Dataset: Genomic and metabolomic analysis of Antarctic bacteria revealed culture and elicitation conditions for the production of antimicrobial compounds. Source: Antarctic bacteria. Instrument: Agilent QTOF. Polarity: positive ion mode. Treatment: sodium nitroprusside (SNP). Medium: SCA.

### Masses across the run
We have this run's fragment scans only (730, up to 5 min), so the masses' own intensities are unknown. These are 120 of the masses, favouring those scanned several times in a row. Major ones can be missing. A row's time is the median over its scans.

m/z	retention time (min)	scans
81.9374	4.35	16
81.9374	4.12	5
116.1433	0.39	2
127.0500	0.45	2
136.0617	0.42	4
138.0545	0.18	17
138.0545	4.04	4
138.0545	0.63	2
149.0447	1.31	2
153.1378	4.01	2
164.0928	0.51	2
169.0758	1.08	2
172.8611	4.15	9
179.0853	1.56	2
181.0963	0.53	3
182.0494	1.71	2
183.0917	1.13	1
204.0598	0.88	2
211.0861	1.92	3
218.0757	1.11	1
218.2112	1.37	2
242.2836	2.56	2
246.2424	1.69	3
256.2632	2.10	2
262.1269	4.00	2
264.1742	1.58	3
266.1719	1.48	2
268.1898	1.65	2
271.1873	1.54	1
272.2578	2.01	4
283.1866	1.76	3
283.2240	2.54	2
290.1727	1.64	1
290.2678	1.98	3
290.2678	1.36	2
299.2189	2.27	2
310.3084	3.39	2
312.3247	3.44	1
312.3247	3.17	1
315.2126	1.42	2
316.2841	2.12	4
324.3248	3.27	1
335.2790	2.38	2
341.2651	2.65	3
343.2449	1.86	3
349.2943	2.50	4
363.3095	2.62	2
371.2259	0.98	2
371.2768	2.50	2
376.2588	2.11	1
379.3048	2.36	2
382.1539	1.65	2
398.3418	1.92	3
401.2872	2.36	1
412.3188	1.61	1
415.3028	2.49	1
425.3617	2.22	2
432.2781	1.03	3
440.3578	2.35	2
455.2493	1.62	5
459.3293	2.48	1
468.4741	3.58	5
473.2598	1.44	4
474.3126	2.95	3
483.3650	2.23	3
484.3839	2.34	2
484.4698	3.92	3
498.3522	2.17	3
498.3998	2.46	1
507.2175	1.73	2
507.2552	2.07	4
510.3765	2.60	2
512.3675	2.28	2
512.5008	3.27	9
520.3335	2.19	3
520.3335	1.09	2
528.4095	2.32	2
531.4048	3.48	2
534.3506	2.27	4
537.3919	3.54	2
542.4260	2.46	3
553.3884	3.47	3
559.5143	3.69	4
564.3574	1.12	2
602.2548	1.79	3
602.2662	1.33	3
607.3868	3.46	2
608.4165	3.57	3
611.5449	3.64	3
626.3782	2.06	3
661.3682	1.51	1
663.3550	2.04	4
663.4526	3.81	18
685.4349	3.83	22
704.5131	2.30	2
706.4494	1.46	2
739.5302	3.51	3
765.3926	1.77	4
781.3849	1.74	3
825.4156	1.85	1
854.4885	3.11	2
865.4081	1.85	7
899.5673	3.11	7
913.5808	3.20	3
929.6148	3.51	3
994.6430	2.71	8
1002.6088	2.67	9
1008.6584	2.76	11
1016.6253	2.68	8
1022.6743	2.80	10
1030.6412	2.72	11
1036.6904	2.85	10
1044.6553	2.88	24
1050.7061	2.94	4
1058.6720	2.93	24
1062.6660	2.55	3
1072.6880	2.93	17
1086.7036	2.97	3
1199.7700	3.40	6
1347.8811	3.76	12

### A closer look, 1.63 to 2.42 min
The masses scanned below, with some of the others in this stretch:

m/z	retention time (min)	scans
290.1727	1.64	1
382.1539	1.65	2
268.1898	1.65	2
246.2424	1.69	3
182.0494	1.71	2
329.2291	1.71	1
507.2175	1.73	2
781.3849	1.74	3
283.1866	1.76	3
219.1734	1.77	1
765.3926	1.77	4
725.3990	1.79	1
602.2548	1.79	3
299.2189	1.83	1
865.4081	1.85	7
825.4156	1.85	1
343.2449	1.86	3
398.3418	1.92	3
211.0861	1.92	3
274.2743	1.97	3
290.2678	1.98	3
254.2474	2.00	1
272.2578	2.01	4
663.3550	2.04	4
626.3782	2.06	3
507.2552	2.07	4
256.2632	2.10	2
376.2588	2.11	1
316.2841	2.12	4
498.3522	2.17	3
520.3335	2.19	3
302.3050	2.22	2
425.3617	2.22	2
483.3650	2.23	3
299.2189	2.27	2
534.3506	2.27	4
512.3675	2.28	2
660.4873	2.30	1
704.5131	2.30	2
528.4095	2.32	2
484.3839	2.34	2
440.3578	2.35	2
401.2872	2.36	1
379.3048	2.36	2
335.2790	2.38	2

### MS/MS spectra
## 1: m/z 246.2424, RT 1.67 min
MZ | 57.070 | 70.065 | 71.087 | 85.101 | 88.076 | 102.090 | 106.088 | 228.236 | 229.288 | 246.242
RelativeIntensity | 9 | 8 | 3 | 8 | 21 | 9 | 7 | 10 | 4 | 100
Composition C14H32NO2+; not identified further.
Peaks: 57.070 C4H9+; 85.101 C6H13+; 246.242 C14H32NO2+ precursor

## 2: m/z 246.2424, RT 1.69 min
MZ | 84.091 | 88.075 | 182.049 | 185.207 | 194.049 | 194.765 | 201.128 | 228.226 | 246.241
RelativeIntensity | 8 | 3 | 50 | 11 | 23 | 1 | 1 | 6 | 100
Best ion formula, uncertain: C14H32NO2+. This scan alone may not settle the call.

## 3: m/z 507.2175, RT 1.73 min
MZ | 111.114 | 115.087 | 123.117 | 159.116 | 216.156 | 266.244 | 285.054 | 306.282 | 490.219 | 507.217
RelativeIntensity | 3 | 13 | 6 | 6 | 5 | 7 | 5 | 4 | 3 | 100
By mass alone: 123.117 C9H15+, 115.087 C5H11N2O+. No confident formula. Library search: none.

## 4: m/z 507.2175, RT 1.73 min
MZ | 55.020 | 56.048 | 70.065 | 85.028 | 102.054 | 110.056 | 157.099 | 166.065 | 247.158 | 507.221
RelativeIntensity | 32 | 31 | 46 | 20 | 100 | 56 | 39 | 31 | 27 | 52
By mass alone: 102.054 C4H8NO2+, 85.028 C4H5O2+, 70.065 C4H8N+, 56.048 C3H6N+. Commonly read as 70.065 (proline immonium), though other structures fit. No confident formula. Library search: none.

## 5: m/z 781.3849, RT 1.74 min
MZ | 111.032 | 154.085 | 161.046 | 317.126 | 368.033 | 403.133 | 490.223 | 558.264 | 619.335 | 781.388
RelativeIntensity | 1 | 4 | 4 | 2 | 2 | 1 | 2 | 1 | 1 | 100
Best ion formula, uncertain: C36H61O18+. This ion alone may not settle the call.

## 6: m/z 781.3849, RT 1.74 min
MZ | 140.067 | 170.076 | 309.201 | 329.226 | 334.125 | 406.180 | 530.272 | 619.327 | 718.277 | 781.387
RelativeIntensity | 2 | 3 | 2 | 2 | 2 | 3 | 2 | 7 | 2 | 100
Best ion formula, uncertain: C36H61O18+. This ion alone may not settle the call.
Peaks: 329.226 C25H29+; 619.327 C30H51O13+; 781.387 C36H61O18+ precursor

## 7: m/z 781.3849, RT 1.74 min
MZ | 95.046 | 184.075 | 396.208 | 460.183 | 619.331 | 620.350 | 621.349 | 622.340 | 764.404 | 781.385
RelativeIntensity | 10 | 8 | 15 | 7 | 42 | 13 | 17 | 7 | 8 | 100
Best ion formula, uncertain: C36H61O18+. This ion alone may not settle the call.
Peaks: 619.331 C30H51O13+; 621.349 C30H53O13+; 781.385 C36H61O18+ precursor

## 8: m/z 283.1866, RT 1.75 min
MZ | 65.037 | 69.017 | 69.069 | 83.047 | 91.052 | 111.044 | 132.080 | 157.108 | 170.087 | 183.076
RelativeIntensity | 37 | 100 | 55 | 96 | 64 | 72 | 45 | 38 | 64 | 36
By mass alone: 69.069 C5H9+. No confident formula. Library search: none.

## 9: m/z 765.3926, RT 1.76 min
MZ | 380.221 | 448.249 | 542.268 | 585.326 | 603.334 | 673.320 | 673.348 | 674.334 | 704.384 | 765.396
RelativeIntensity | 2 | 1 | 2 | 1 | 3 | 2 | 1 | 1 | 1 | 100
Mass differences fit C3H9NO2 to 674.334, C6H12O6 to 585.326. No confident formula. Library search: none.

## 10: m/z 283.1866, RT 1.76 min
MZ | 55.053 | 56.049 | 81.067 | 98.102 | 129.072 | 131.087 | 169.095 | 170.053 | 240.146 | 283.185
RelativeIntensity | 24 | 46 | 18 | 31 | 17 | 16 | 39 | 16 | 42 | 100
By mass alone: 56.049 C3H6N+, 55.053 C4H7+. No confident formula. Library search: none.

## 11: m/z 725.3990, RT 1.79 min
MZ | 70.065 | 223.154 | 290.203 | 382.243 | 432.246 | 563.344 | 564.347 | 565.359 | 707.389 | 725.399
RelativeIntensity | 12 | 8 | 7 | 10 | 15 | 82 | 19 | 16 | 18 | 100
Mass differences fit H2O to 707.389, C6H10O5 to 563.344. By mass alone: 70.065 C4H8N+. Candidate ion formulas, none certain: C40H57N2O10+, score 0.13. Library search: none.

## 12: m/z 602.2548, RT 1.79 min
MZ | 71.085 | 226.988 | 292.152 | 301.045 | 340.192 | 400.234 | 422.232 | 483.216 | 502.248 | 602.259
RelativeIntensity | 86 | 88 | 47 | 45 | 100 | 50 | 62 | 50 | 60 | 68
By mass alone: 71.085 C5H11+. Candidate ion formulas, none certain: C24H45NO14P+, score 0.11. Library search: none.

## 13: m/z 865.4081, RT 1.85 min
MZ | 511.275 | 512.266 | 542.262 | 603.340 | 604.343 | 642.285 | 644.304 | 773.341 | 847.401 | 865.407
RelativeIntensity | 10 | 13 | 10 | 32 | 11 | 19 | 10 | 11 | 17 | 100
Mass differences fit H2O to 847.401. No confident formula. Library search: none.

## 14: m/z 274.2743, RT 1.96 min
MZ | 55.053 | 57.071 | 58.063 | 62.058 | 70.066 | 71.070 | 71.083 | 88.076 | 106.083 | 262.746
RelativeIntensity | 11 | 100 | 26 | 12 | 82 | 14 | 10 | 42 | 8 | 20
Composition C16H36NO2+; not identified further.
Peaks: 55.053 C4H7+; 57.071 C4H9+; 70.066 C4H8N+; 88.076 C4H10NO+
Structure candidates, most likely first: Lauryldiethanolamine, CCCCCCCCCCCCN(CCO)CCO as [M+H]+ 0.32; 2-[2-ethyldecyl(2-hydroxyethyl)amino]ethanol, CCCCCCCCC(CC)CN(CCO)CCO as [M+H]+ 0.05; Palmitic acid, CCCCCCCCCCCCCCCC(=O)O as [M+NH4]+ 0.04; something else 0.59

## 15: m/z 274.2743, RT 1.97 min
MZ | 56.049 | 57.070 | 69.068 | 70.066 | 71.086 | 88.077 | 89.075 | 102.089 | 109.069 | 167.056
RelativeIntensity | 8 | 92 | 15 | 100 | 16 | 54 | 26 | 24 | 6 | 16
Composition C16H36NO2+; not identified further.
Peaks: 56.049 C3H6N+; 57.070 C4H9+; 69.068 C5H9+; 70.066 C4H8N+; 71.086 C5H11+; 102.089 C5H12NO+
Structure candidates, most likely first: Lauryldiethanolamine, CCCCCCCCCCCCN(CCO)CCO as [M+H]+ 0.32; 2-[2-ethyldecyl(2-hydroxyethyl)amino]ethanol, CCCCCCCCC(CC)CN(CCO)CCO as [M+H]+ 0.05; Palmitic acid, CCCCCCCCCCCCCCCC(=O)O as [M+NH4]+ 0.04; something else 0.59

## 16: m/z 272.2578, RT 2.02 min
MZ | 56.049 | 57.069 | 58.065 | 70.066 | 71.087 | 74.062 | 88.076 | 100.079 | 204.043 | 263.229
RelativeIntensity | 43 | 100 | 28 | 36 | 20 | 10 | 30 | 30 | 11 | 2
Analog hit: Lauryldiethanolamine | CCCCCCCCCCCCN(CCO)CCO | [M+H]+ | delta -2.0157 | -H2. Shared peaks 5, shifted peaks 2. That gives C16H33NO2 ([M+H]+). The link is tentative.
Peaks: 56.049 C3H6N+; 57.069 C4H9+; 58.065 C3H8N+; 70.066 C4H8N+; 88.076 C4H10NO+

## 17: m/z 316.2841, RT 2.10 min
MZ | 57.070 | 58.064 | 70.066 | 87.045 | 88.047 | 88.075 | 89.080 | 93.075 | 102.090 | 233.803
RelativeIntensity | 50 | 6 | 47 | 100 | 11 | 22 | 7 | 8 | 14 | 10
Composition C18H38NO3+; not identified further.
Peaks: 57.070 C4H9+; 58.064 C3H8N+; 70.066 C4H8N+; 87.045 C4H7O2+; 88.075 C4H10NO+; 102.090 C5H12NO+

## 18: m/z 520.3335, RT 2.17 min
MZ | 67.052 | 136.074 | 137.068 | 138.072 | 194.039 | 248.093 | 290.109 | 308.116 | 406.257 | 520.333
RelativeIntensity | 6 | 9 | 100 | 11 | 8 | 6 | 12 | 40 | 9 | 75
Ion C26H47N3NaO6+, likely [M+Na]+ of C26H47N3O6; structure open. This ion alone may not settle the call.
Peaks: 137.068 C5H10N2NaO+; 248.093 C13H14NO4+; 290.109 C12H17N3NaO4+; 520.333 C26H47N3NaO6+ precursor

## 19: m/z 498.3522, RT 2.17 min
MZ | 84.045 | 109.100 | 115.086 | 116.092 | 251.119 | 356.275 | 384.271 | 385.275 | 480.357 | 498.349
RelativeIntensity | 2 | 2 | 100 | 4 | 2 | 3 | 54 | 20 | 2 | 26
Elutes with scan 18, and together they fit one molecule, C26H47N3O6, as [M+Na]+ there and [M+H]+ here. So this ion is probably C26H48N3O6+.
Peaks: 115.086 C5H11N2O+; 384.271 C21H38NO5+; 498.349 C26H48N3O6+ precursor

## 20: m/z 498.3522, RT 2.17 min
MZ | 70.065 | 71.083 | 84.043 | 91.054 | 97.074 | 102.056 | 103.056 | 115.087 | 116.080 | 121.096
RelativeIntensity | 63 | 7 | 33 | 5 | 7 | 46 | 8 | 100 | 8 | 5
Elutes with scan 18, and the two masses fit one molecule, C26H47N3O6, as [M+Na]+ there and [M+H]+ here. So this ion is probably C26H48N3O6+.
Peaks: 70.065 C4H8N+; 84.043 C4H6NO+; 91.054 C7H7+; 102.056 C4H8NO2+; 115.087 C5H11N2O+; 116.080 C4H10N3O+; 121.096 C4H13N2O2+

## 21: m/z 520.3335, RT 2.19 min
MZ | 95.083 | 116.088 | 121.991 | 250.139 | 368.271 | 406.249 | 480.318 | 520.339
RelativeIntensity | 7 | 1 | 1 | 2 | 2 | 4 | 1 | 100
Ion C26H47N3NaO6+, likely [M+Na]+ of C26H47N3O6; structure open. This ion alone may not settle the call.

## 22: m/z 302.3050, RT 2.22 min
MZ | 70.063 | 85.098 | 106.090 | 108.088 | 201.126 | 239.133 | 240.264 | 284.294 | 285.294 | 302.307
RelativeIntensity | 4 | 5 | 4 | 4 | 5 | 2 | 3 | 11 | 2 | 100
Ion C18H40NO2+, likely [M+H]+ of C18H39NO2; structure open.

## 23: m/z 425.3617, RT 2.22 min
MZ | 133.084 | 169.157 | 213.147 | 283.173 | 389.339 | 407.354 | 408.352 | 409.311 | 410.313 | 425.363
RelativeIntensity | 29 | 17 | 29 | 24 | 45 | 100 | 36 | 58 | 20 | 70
Best ion formula, uncertain: C26H49O4+.
Peaks: 169.157 C11H21O+; 213.147 C12H21O3+; 389.339 C26H45O2+ (2 H2O lost); 407.354 C26H47O3+ (H2O lost); 425.363 C26H49O4+ precursor

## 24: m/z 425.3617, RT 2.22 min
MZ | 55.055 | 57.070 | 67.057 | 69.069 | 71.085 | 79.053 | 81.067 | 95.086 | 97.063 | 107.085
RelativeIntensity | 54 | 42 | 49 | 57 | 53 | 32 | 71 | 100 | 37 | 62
Best ion formula, uncertain: C26H49O4+.
Peaks: 55.055 C4H7+; 57.070 C4H9+; 69.069 C5H9+; 71.085 C5H11+; 79.053 C6H7+; 95.086 C7H11+; 97.063 C6H9O+; 107.085 C8H11+

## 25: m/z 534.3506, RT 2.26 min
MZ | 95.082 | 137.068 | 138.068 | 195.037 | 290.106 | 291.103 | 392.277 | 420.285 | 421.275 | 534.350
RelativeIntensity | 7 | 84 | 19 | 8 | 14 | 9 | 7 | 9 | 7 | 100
Ion C27H49N3NaO6+, likely [M+Na]+ of C27H49N3O6; structure open. Likely class: Carboxylic acids and derivatives. This ion alone may not settle the call.
Peaks: 137.068 C5H10N2NaO+; 195.037 C6H8N2NaO4+; 534.350 C27H49N3NaO6+ precursor

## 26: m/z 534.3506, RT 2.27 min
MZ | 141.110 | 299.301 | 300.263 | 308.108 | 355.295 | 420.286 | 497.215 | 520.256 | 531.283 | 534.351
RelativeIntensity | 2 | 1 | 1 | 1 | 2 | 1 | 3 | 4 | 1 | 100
Composition C27H49N3NaO6+; not identified further. This ion alone may not settle the call.

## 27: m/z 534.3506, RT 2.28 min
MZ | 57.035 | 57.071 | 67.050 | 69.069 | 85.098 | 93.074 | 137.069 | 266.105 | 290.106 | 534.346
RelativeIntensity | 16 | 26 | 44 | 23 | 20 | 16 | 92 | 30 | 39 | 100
Ion C27H49N3NaO6+, likely [M+Na]+ of C27H49N3O6; structure open. Likely class: Carboxylic acids and derivatives. This ion alone may not settle the call.
Peaks: 57.035 C3H5O+; 57.071 C4H9+; 69.069 C5H9+; 534.346 C27H49N3NaO6+ precursor

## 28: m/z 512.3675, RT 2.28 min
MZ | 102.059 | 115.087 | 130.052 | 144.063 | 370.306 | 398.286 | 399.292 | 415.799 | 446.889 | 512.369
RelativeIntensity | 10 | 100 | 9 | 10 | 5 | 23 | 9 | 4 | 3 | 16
Comes out with scan 25, and the two masses fit one molecule, C27H49N3O6, as [M+Na]+ there and [M+H]+ here. So this ion is probably C27H50N3O6+.
Peaks: 115.087 C5H11N2O+; 398.286 C22H40NO5+; 512.369 C27H50N3O6+ precursor
Structure candidates for C27H49N3O6 [M+H]+, most likely first: CCCCCCC=CCCCCCCCCC(=O)NC(CCC(=O)O)C(=O)NC(CCCN)C(=O)O (in silico) 0.16; something else 0.84

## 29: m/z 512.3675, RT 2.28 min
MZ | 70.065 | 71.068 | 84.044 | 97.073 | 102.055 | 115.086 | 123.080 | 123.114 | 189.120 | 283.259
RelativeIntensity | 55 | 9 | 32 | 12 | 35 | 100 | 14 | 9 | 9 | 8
Elutes with scan 25, and together they fit one molecule, C27H49N3O6, as [M+Na]+ there and [M+H]+ here. That would make the ion C27H50N3O6+.
Peaks: 70.065 C4H8N+; 84.044 C4H6NO+; 102.055 C4H8NO2+; 115.086 C5H11N2O+; 123.080 C8H11O+
Structure candidates for C27H49N3O6 [M+H]+, most likely first: CCCCCCC=CCCCCCCCCC(=O)NC(CCC(=O)O)C(=O)NC(CCCN)C(=O)O (in silico) 0.20; something else 0.80

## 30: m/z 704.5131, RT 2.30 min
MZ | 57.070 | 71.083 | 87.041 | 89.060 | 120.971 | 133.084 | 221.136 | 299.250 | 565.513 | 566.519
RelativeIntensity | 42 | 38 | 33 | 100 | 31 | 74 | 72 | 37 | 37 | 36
Ion C34H74NO13+, likely [M+NH4]+ of C34H70O13; structure open.
Peaks: 57.070 C4H9+; 89.060 C4H9O2+; 133.084 C6H13O3+; 221.136 C10H21O5+
Structure candidates for C34H70O13 [M+NH4]+, most likely first: CCCCCCCCCCOCCOCCOCCOCCOCCOCCOCCOCCOCCOCCOCCOCCO 0.43; something else 0.57

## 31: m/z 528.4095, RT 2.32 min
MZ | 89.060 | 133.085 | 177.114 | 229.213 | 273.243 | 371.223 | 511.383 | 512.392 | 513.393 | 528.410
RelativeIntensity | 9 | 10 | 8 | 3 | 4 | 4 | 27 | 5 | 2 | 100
Composition C26H58NO9+; not identified further. Likely class: Organooxygen compounds.
Peaks: 89.060 C4H9O2+; 133.085 C6H13O3+; 229.213 C14H29O2+; 273.243 C16H33O3+; 371.223 C16H35O9+; 511.383 C26H55O9+ (NH3 lost); 528.410 C26H58NO9+ precursor

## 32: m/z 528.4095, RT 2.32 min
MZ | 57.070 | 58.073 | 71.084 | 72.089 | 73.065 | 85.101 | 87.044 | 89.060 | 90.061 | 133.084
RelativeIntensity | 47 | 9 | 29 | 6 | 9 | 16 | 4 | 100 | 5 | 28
Tentatively CCCCCCCCCCOCCOCCOCCOCCOCCOCCOCCOCCO or a related isomer (C26H54O9, [M+NH4]+). Likely class: Organooxygen compounds.
Peaks: 57.070 C4H9+; 71.084 C5H11+; 73.065 C4H9O+; 85.101 C6H13+; 89.060 C4H9O2+; 133.084 C6H13O3+

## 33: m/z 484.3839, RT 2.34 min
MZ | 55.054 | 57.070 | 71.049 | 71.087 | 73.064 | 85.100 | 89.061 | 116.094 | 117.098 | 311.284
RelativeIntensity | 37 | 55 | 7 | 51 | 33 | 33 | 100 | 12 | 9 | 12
Ion C24H54NO8+, likely [M+NH4]+ of C24H50O8; structure open. Likely class: Organooxygen compounds. This scan alone may not settle the call.
Peaks: 55.054 C4H7+; 57.070 C4H9+; 71.049 C4H7O+; 71.087 C5H11+; 73.064 C4H9O+; 85.100 C6H13+
Structure candidates for C24H50O8 [M+NH4]+, most likely first: CCCCCCCCCCOCCOCCOCCOCCOCCOCCOCCO 0.39; something else 0.61

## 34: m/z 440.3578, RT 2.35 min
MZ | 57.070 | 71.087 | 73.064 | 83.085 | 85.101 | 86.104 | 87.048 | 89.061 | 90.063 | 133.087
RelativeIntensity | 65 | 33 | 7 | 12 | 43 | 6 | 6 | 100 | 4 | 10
Tentatively CCCCCCCCCCOCCOCCOCCOCCOCCOCCO or a related isomer (C22H46O7, [M+NH4]+).
Peaks: 57.070 C4H9+; 71.087 C5H11+; 73.064 C4H9O+; 83.085 C6H11+; 85.101 C6H13+; 89.061 C4H9O2+; 133.087 C6H13O3+

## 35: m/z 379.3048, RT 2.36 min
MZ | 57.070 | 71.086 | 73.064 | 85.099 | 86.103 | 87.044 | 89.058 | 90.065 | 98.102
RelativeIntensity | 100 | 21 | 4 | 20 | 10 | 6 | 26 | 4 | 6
Ion C20H43O6+, likely [M+H]+ of C20H42O6; structure open. Likely class: Organooxygen compounds.
Peaks: 57.070 C4H9+; 71.086 C5H11+; 73.064 C4H9O+; 87.044 C4H7O2+; 89.058 C4H9O2+
Structure candidates for C20H42O6 [M+H]+, most likely first: 2-[2-[2-[2-(2-decoxyethoxy)ethoxy]ethoxy]ethoxy]ethanol, CCCCCCCCCCOCCOCCOCCOCCOCCO 0.48; CCCCCCC(C)CCOCCOCCOCCOCCOCCO 0.05; something else 0.47

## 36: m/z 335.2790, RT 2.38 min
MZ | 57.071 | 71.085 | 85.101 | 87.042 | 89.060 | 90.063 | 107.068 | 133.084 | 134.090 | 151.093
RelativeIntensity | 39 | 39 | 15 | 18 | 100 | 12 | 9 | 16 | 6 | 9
Ion C18H39O5+, likely [M+H]+ of C18H38O5; structure open. This scan alone may not settle the call.
Peaks: 57.071 C4H9+; 71.085 C5H11+; 85.101 C6H13+
Structure candidates for C18H38O5 [M+H]+, most likely first: 2-[2-[2-(2-decoxyethoxy)ethoxy]ethoxy]ethanol, CCCCCCCCCCOCCOCCOCCOCCO 0.37; 2-[2-[2-[2-(2-methylnonoxy)ethoxy]ethoxy]ethoxy]ethanol, CCCCCCCC(C)COCCOCCOCCOCCO 0.04; 2-[2-[2-[2-(8-methylnonoxy)ethoxy]ethoxy]ethoxy]ethanol, CC(C)CCCCCCCOCCOCCOCCOCCO 0.04; something else 0.55

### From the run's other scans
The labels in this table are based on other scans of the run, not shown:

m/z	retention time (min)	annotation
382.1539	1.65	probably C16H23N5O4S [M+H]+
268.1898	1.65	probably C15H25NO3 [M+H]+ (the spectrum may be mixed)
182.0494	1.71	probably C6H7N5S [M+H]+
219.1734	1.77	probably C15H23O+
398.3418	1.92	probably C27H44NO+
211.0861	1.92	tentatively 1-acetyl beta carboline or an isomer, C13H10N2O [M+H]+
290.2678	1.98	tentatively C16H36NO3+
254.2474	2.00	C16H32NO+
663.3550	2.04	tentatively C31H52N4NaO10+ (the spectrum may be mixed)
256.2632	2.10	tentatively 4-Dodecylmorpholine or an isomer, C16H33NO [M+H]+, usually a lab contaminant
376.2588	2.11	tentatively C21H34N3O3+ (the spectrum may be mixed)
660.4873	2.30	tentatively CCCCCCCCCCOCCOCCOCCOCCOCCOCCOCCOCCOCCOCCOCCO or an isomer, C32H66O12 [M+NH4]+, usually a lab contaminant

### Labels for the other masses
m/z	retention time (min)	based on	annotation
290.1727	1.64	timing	probably [M+Na]+ of the molecule that gives 268.1898 (C15H25NO3)
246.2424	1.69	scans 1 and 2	C14H32NO2+
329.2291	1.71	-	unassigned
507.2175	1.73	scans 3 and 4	unassigned
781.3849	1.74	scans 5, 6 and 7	tentatively C36H61O18+
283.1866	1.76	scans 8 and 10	unassigned
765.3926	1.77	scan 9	unassigned
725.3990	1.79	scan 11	unassigned
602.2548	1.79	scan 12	unassigned
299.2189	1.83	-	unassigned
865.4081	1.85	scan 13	unassigned
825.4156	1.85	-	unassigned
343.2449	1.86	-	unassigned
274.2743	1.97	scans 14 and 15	C16H36NO2+
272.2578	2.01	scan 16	probably C16H33NO2 [M+H]+
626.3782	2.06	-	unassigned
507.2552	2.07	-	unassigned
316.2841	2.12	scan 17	C18H38NO3+
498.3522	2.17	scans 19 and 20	probably C26H47N3O6 [M+H]+
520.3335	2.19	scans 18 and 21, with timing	probably [M+Na]+ of the molecule that gives 498.3522 (C26H47N3O6)
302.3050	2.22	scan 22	probably C18H39NO2 [M+H]+
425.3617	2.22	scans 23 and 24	tentatively C26H49O4+
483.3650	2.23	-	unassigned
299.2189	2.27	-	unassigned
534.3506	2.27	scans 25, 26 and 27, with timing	probably [M+Na]+ of the molecule that gives 512.3675 (C27H49N3O6)
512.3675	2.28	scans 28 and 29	probably C27H49N3O6 [M+H]+
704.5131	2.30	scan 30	probably C34H70O13 [M+NH4]+
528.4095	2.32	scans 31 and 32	tentatively CCCCCCCCCCOCCOCCOCCOCCOCCOCCOCCOCCO or an isomer, C26H54O9 [M+NH4]+, usually a lab contaminant
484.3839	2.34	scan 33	probably C24H50O8 [M+NH4]+
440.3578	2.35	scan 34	tentatively CCCCCCCCCCOCCOCCOCCOCCOCCOCCO or an isomer, C22H46O7 [M+NH4]+, usually a lab contaminant
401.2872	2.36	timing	probably [M+Na]+ of the molecule that gives 379.3048 (C20H42O6)
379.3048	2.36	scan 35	probably C20H42O6 [M+H]+
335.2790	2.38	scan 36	probably C18H38O5 [M+H]+

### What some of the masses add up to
- At 1.65 min, 2 masses probably come from one molecule, C15H25NO3: 268.1898 [M+H]+ and 290.1727 [M+Na]+.
- At 2.17 min, 2 masses probably come from one molecule, C26H47N3O6: 498.3522 [M+H]+ and 520.3335 [M+Na]+.
- At 2.28 min, 2 masses probably come from one molecule, C27H49N3O6: 512.3675 [M+H]+ and 534.3506 [M+Na]+.
- At 2.36 min, 2 masses probably come from one molecule, C20H42O6: 379.3048 [M+H]+ and 401.2872 [M+Na]+.